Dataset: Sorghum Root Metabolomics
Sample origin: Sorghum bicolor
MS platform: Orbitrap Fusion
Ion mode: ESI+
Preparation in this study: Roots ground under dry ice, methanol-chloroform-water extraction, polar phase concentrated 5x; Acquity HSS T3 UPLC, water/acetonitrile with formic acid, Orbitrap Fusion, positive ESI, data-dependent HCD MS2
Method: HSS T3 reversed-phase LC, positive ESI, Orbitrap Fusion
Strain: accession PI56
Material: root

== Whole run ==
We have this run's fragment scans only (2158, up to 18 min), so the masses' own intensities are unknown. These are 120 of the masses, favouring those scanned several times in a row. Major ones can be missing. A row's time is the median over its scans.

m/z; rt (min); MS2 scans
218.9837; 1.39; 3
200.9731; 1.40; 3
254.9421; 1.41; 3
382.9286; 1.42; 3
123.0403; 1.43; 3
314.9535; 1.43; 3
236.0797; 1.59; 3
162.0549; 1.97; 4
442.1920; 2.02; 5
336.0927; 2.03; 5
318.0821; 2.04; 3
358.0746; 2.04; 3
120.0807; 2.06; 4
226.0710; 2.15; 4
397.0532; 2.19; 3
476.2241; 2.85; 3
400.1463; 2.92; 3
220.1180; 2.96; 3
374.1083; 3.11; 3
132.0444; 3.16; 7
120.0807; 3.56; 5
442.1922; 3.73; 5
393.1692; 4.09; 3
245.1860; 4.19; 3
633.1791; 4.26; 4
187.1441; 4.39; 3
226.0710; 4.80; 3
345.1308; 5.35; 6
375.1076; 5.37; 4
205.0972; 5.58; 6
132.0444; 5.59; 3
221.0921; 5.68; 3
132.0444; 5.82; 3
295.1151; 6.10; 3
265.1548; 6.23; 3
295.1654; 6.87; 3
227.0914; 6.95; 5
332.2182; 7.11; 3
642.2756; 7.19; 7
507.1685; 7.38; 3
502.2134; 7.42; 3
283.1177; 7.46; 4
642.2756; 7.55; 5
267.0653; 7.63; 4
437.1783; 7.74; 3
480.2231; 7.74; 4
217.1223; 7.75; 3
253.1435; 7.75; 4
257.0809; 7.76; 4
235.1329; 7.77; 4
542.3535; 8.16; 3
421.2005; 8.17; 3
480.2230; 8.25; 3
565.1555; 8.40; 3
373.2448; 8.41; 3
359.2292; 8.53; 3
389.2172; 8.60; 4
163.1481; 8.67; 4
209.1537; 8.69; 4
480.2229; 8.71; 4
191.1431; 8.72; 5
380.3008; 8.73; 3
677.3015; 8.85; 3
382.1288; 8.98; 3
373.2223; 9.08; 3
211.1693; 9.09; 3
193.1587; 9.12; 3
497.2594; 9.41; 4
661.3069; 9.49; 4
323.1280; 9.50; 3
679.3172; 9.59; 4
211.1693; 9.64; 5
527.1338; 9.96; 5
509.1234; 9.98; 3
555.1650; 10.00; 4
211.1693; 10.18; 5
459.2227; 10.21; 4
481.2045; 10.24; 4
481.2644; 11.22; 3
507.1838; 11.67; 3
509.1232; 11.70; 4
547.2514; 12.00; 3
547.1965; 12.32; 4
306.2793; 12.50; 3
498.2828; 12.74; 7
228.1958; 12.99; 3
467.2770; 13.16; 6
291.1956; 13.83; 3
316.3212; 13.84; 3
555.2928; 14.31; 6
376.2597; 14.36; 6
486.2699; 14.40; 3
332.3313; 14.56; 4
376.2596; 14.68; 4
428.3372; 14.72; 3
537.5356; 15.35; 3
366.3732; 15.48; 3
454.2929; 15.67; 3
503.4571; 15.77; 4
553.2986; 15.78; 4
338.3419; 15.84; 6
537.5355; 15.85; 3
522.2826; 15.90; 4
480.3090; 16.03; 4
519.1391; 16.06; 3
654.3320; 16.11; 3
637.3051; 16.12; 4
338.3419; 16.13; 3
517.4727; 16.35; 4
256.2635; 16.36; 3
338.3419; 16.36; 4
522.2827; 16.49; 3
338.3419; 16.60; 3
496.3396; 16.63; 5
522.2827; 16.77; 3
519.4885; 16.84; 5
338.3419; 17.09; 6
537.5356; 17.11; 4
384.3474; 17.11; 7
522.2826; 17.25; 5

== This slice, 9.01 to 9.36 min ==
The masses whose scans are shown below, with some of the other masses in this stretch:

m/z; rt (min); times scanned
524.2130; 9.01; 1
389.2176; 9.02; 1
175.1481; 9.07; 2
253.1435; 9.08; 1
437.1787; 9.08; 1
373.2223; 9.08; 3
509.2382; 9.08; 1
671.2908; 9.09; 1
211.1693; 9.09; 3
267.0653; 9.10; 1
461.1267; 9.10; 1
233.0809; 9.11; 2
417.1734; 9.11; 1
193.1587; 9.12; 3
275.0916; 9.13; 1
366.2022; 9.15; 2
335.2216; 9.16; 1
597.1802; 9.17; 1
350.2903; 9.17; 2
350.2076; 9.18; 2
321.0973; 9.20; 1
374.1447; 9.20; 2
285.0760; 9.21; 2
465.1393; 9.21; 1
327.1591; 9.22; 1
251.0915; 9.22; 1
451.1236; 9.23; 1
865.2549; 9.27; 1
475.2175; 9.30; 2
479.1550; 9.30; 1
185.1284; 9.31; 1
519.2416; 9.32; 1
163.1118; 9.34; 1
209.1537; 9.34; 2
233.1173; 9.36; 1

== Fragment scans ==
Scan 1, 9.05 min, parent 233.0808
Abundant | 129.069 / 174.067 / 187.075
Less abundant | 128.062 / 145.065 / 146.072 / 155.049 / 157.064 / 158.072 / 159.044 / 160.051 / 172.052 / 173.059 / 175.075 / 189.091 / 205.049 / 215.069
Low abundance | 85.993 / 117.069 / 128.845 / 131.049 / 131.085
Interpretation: C13H13O4+; most likely C13H12O4 as [M+H]+. No structure assigned. (p = 0.75).
Assigned peaks:
  117.069: C9H9+
  128.062: C10H8+•
  129.069: C10H9+
  131.049: C9H7O+
  131.085: C10H11+
  145.065: C10H9O+
  146.072: C10H10O+•
  155.049: C11H7O+
  157.064: C11H9O+
  158.072: C11H10O+•
  159.044: C10H7O2+
  160.051: C10H8O2+•
  172.052: C11H8O2+•
  173.059: C11H9O2+
  174.067: C11H10O2+•
  175.075: C11H11O2+
  187.075: C12H11O2+
  189.091: C12H13O2+
  205.049: C11H9O4+
  215.069: C13H11O3+

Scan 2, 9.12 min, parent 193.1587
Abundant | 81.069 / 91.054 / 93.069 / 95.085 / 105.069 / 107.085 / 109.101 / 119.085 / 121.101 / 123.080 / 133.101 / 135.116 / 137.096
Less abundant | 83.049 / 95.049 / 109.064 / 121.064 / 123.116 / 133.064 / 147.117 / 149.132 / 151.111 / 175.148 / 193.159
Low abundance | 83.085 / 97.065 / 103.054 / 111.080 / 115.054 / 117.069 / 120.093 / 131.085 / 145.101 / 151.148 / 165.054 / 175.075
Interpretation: Ion formula C13H21O+; adduct and structure open. (p = 1.00).
Assigned peaks:
  81.069: C6H9+
  83.049: C5H7O+
  83.085: C6H11+
  91.054: C7H7+
  93.069: C7H9+
  95.049: C6H7O+
  95.085: C7H11+
  97.065: C6H9O+
  103.054: C8H7+
  105.069: C8H9+
  107.085: C8H11+
  109.064: C7H9O+
  109.101: C8H13+
  111.080: C7H11O+
  119.085: C9H11+
  121.064: C8H9O+
  121.101: C9H13+
  123.080: C8H11O+
  123.116: C9H15+
  131.085: C10H11+
  133.101: C10H13+
  135.116: C10H15+
  137.096: C9H13O+
  145.101: C11H13+
  147.117: C11H15+
  149.132: C11H17+
  151.111: C10H15O+
  151.148: C11H19+
  175.148: C13H19+
  193.159: C13H21O+ (precursor)

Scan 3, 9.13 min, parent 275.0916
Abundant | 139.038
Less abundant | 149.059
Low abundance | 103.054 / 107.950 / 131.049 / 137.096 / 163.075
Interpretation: C15H15O5+; most likely C15H14O5 as [M+H]+. No structure assigned. (p = 0.99). Class: Flavonoids.
Ranked candidates for C15H14O5 [M+H]+:
  Luteoliflavan, Oc1cc(O)c2c(c1)OC(c1ccc(O)c(O)c1)CC2 0.12
  Afzelechin, Oc1ccc(C2Oc3cc(O)cc(O)c3CC2O)cc1 0.12
  none of these 0.76
Assigned peaks:
  131.049: C9H7O+
  139.038: C7H7O3+
  149.059: C9H9O2+
  163.075: C10H11O2+

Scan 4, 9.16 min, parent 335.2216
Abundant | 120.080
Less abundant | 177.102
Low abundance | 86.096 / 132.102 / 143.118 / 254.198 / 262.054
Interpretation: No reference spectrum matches. No confident formula. Fragments with one fitting formula: 132.102 C6H14NO2+, 120.080 C8H10N+, 86.096 C5H12N+. Often a marker: 120.080 (phenylalanine immonium); isomers are possible.

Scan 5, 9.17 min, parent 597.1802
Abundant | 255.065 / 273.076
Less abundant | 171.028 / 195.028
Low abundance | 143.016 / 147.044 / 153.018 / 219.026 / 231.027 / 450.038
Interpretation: Ion formula C27H33O15+; adduct and structure open. (p = 0.99).
Assigned peaks:
  147.044: C9H7O2+
  153.018: C7H5O4+
  171.028: C7H7O5+
  195.028: C9H7O5+
  231.027: C12H7O5+
  255.065: C15H11O4+
  273.076: C15H13O5+

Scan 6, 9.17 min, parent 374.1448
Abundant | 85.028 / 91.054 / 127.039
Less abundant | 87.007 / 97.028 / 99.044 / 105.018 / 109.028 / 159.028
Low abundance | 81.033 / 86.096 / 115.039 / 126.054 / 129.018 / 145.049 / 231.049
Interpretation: Ion formula C16H24NO9+; adduct and structure open. (p = 1.00). Class: Organooxygen compounds.
Assigned peaks:
  81.033: C5H5O+
  85.028: C4H5O2+
  87.007: C3H3O3+
  91.054: C7H7+
  97.028: C5H5O2+
  99.044: C5H7O2+
  105.018: C3H5O4+
  109.028: C6H5O2+
  127.039: C6H7O3+
  129.018: C5H5O4+
  145.049: C6H9O4+
  159.028: C6H7O5+
  231.049: C9H11O7+

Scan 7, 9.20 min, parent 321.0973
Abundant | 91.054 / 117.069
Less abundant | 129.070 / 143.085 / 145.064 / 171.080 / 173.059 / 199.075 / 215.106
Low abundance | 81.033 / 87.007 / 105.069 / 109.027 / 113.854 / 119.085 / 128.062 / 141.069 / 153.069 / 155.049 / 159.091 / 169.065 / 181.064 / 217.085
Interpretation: Tentative composition C16H17O7+. (p = 0.52).
Assigned peaks:
  87.007: C3H3O3+
  91.054: C7H7+
  117.069: C9H9+
  129.070: C10H9+
  143.085: C11H11+
  145.064: C10H9O+
  153.069: C12H9+
  155.049: C11H7O+
  169.065: C12H9O+
  171.080: C12H11O+
  173.059: C11H9O2+
  181.064: C13H9O+
  199.075: C13H11O2+
  215.106: C14H15O2+
  217.085: C13H13O3+

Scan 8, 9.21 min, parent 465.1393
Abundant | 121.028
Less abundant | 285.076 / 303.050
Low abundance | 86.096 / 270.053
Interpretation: C22H25O11+; most likely C22H24O11 as [M+H]+. No structure assigned. (p = 0.91).
Assigned peaks:
  121.028: C7H5O2+
  285.076: C16H13O5+

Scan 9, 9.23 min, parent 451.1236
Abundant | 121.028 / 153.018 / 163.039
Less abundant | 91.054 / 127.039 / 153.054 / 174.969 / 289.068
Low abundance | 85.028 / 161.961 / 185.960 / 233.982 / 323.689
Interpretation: C21H23O11+; most likely C21H22O11 as [M+H]+. No structure assigned. (p = 0.99). Class: Flavonoids.
Assigned peaks:
  85.028: C4H5O2+
  91.054: C7H7+
  121.028: C7H5O2+
  127.039: C6H7O3+
  153.018: C7H5O4+
  153.054: C8H9O3+
  163.039: C9H7O3+

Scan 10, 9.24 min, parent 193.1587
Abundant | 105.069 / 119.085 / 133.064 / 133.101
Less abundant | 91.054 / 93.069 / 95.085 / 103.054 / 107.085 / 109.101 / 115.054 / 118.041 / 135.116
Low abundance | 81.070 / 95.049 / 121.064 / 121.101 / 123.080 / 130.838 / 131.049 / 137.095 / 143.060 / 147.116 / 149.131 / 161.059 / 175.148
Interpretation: Ion formula C13H21O+; adduct and structure open. (p = 1.00).
Ranked candidates for C13H20O [M+H]+:
  Ionone, CC(=O)C=CC1C(C)=CCCC1(C)C 0.07
  7-methyl-4-propan-2-yl-1,3,3a,4,5,7a-hexahydroinden-2-one, CC1=CCC(C(C)C)C2CC(=O)CC12 0.04
  3-methyl-3a-propan-2-yl-4,6,7,7a-tetrahydro-1H-inden-5-one, CC1=CCC2CCC(=O)CC12C(C)C 0.04
  2,8-dimethyltricyclo[6.2.1.01,5]undecan-7-one, CC1CCC2CC(=O)C3(C)CCC12C3 0.03
  none of these 0.82
Assigned peaks:
  81.070: C6H9+
  91.054: C7H7+
  93.069: C7H9+
  95.049: C6H7O+
  95.085: C7H11+
  103.054: C8H7+
  105.069: C8H9+
  107.085: C8H11+
  109.101: C8H13+
  119.085: C9H11+
  121.064: C8H9O+
  121.101: C9H13+
  123.080: C8H11O+
  133.101: C10H13+
  135.116: C10H15+
  137.095: C9H13O+
  147.116: C11H15+
  149.131: C11H17+
  175.148: C13H19+

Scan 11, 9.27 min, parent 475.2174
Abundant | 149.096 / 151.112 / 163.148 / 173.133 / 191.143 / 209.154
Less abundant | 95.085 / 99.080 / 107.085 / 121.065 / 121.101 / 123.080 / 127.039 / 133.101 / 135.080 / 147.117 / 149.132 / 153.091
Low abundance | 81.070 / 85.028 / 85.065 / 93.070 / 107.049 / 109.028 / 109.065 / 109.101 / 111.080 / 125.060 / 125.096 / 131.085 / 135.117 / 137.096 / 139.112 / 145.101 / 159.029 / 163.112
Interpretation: Ion formula C22H35O11+; adduct and structure open. (p = 1.00).
Assigned peaks:
  81.070: C6H9+
  85.028: C4H5O2+
  85.065: C5H9O+
  93.070: C7H9+
  95.085: C7H11+
  99.080: C6H11O+
  107.049: C7H7O+
  107.085: C8H11+
  109.028: C6H5O2+
  109.065: C7H9O+
  109.101: C8H13+
  121.065: C8H9O+
  121.101: C9H13+
  123.080: C8H11O+
  125.060: C7H9O2+
  125.096: C8H13O+
  127.039: C6H7O3+
  131.085: C10H11+
  133.101: C10H13+
  135.080: C9H11O+
  135.117: C10H15+
  137.096: C9H13O+
  139.112: C9H15O+
  147.117: C11H15+
  149.096: C10H13O+
  149.132: C11H17+
  151.112: C10H15O+
  153.091: C9H13O2+
  159.029: C6H7O5+
  163.112: C11H15O+
  163.148: C12H19+
  173.133: C13H17+
  191.143: C13H19O+
  209.154: C13H21O2+

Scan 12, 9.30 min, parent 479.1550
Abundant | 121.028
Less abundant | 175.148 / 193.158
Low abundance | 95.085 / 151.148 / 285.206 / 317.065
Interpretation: Tentative composition C23H27O11+. (p = 0.64).
Assigned peaks:
  121.028: C7H5O2+
  175.148: C13H19+
  193.158: C13H21O+

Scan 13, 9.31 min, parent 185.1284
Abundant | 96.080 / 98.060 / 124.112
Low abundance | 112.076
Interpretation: Ion formula C9H17N2O2+; adduct and structure open. (p = 0.99).
Assigned peaks:
  96.080: C6H10N+
  98.060: C5H8NO+
  112.076: C6H10NO+
  124.112: C8H14N+

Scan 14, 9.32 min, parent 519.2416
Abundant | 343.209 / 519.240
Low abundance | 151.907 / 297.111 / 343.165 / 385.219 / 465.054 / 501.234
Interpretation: C22H40NaO12+; most likely C22H40O12 as [M+Na]+. No structure assigned. (p = 0.97).
Assigned peaks:
  343.209: C16H32NaO6+
  385.219: C18H34NaO7+
  519.240: C22H40NaO12+ (precursor)

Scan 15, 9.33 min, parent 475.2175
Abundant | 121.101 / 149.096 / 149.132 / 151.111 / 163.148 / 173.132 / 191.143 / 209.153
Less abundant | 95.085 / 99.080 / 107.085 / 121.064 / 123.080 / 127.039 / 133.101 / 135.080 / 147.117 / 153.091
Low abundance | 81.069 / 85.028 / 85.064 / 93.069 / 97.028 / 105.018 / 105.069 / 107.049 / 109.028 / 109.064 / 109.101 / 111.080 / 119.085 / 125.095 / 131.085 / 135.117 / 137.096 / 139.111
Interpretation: C22H35O11+; most likely C22H34O11 as [M+H]+. No structure assigned. (p = 0.85).
Assigned peaks:
  81.069: C6H9+
  85.028: C4H5O2+
  85.064: C5H9O+
  93.069: C7H9+
  95.085: C7H11+
  97.028: C5H5O2+
  99.080: C6H11O+
  105.018: C3H5O4+
  105.069: C8H9+
  107.049: C7H7O+
  107.085: C8H11+
  109.028: C6H5O2+
  109.064: C7H9O+
  109.101: C8H13+
  111.080: C7H11O+
  119.085: C9H11+
  121.064: C8H9O+
  121.101: C9H13+
  123.080: C8H11O+
  125.095: C8H13O+
  127.039: C6H7O3+
  131.085: C10H11+
  133.101: C10H13+
  135.080: C9H11O+
  135.117: C10H15+
  137.096: C9H13O+
  139.111: C9H15O+
  147.117: C11H15+
  149.096: C10H13O+
  149.132: C11H17+
  151.111: C10H15O+
  153.091: C9H13O2+
  163.148: C12H19+
  173.132: C13H17+
  191.143: C13H19O+
  209.153: C13H21O2+

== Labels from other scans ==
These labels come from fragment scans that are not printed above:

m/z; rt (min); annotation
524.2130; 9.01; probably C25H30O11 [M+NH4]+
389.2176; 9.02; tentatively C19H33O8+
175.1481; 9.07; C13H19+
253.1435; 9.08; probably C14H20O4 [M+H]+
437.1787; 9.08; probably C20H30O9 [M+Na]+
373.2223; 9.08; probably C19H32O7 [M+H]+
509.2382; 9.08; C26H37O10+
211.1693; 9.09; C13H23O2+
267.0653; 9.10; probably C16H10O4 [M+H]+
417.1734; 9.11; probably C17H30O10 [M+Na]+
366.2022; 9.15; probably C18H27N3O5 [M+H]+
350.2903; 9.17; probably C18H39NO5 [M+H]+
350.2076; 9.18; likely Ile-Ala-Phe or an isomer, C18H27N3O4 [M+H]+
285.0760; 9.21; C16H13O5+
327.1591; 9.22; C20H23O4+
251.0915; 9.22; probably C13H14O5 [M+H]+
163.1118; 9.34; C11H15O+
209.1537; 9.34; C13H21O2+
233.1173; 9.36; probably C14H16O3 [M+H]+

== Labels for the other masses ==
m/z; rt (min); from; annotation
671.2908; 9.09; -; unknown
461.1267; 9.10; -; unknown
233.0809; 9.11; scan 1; probably C13H12O4 [M+H]+
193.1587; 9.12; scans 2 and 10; C13H21O+
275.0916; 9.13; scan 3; probably C15H14O5 [M+H]+
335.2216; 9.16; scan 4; unknown
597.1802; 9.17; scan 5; C27H33O15+
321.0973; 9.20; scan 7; tentatively C16H17O7+
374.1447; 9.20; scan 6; C16H24NO9+
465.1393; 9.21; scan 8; probably C22H24O11 [M+H]+
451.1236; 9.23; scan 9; probably C21H22O11 [M+H]+
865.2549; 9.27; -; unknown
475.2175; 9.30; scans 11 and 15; probably C22H34O11 [M+H]+
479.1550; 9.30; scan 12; tentatively C23H27O11+
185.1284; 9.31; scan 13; C9H17N2O2+
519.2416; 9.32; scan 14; probably C22H40O12 [M+Na]+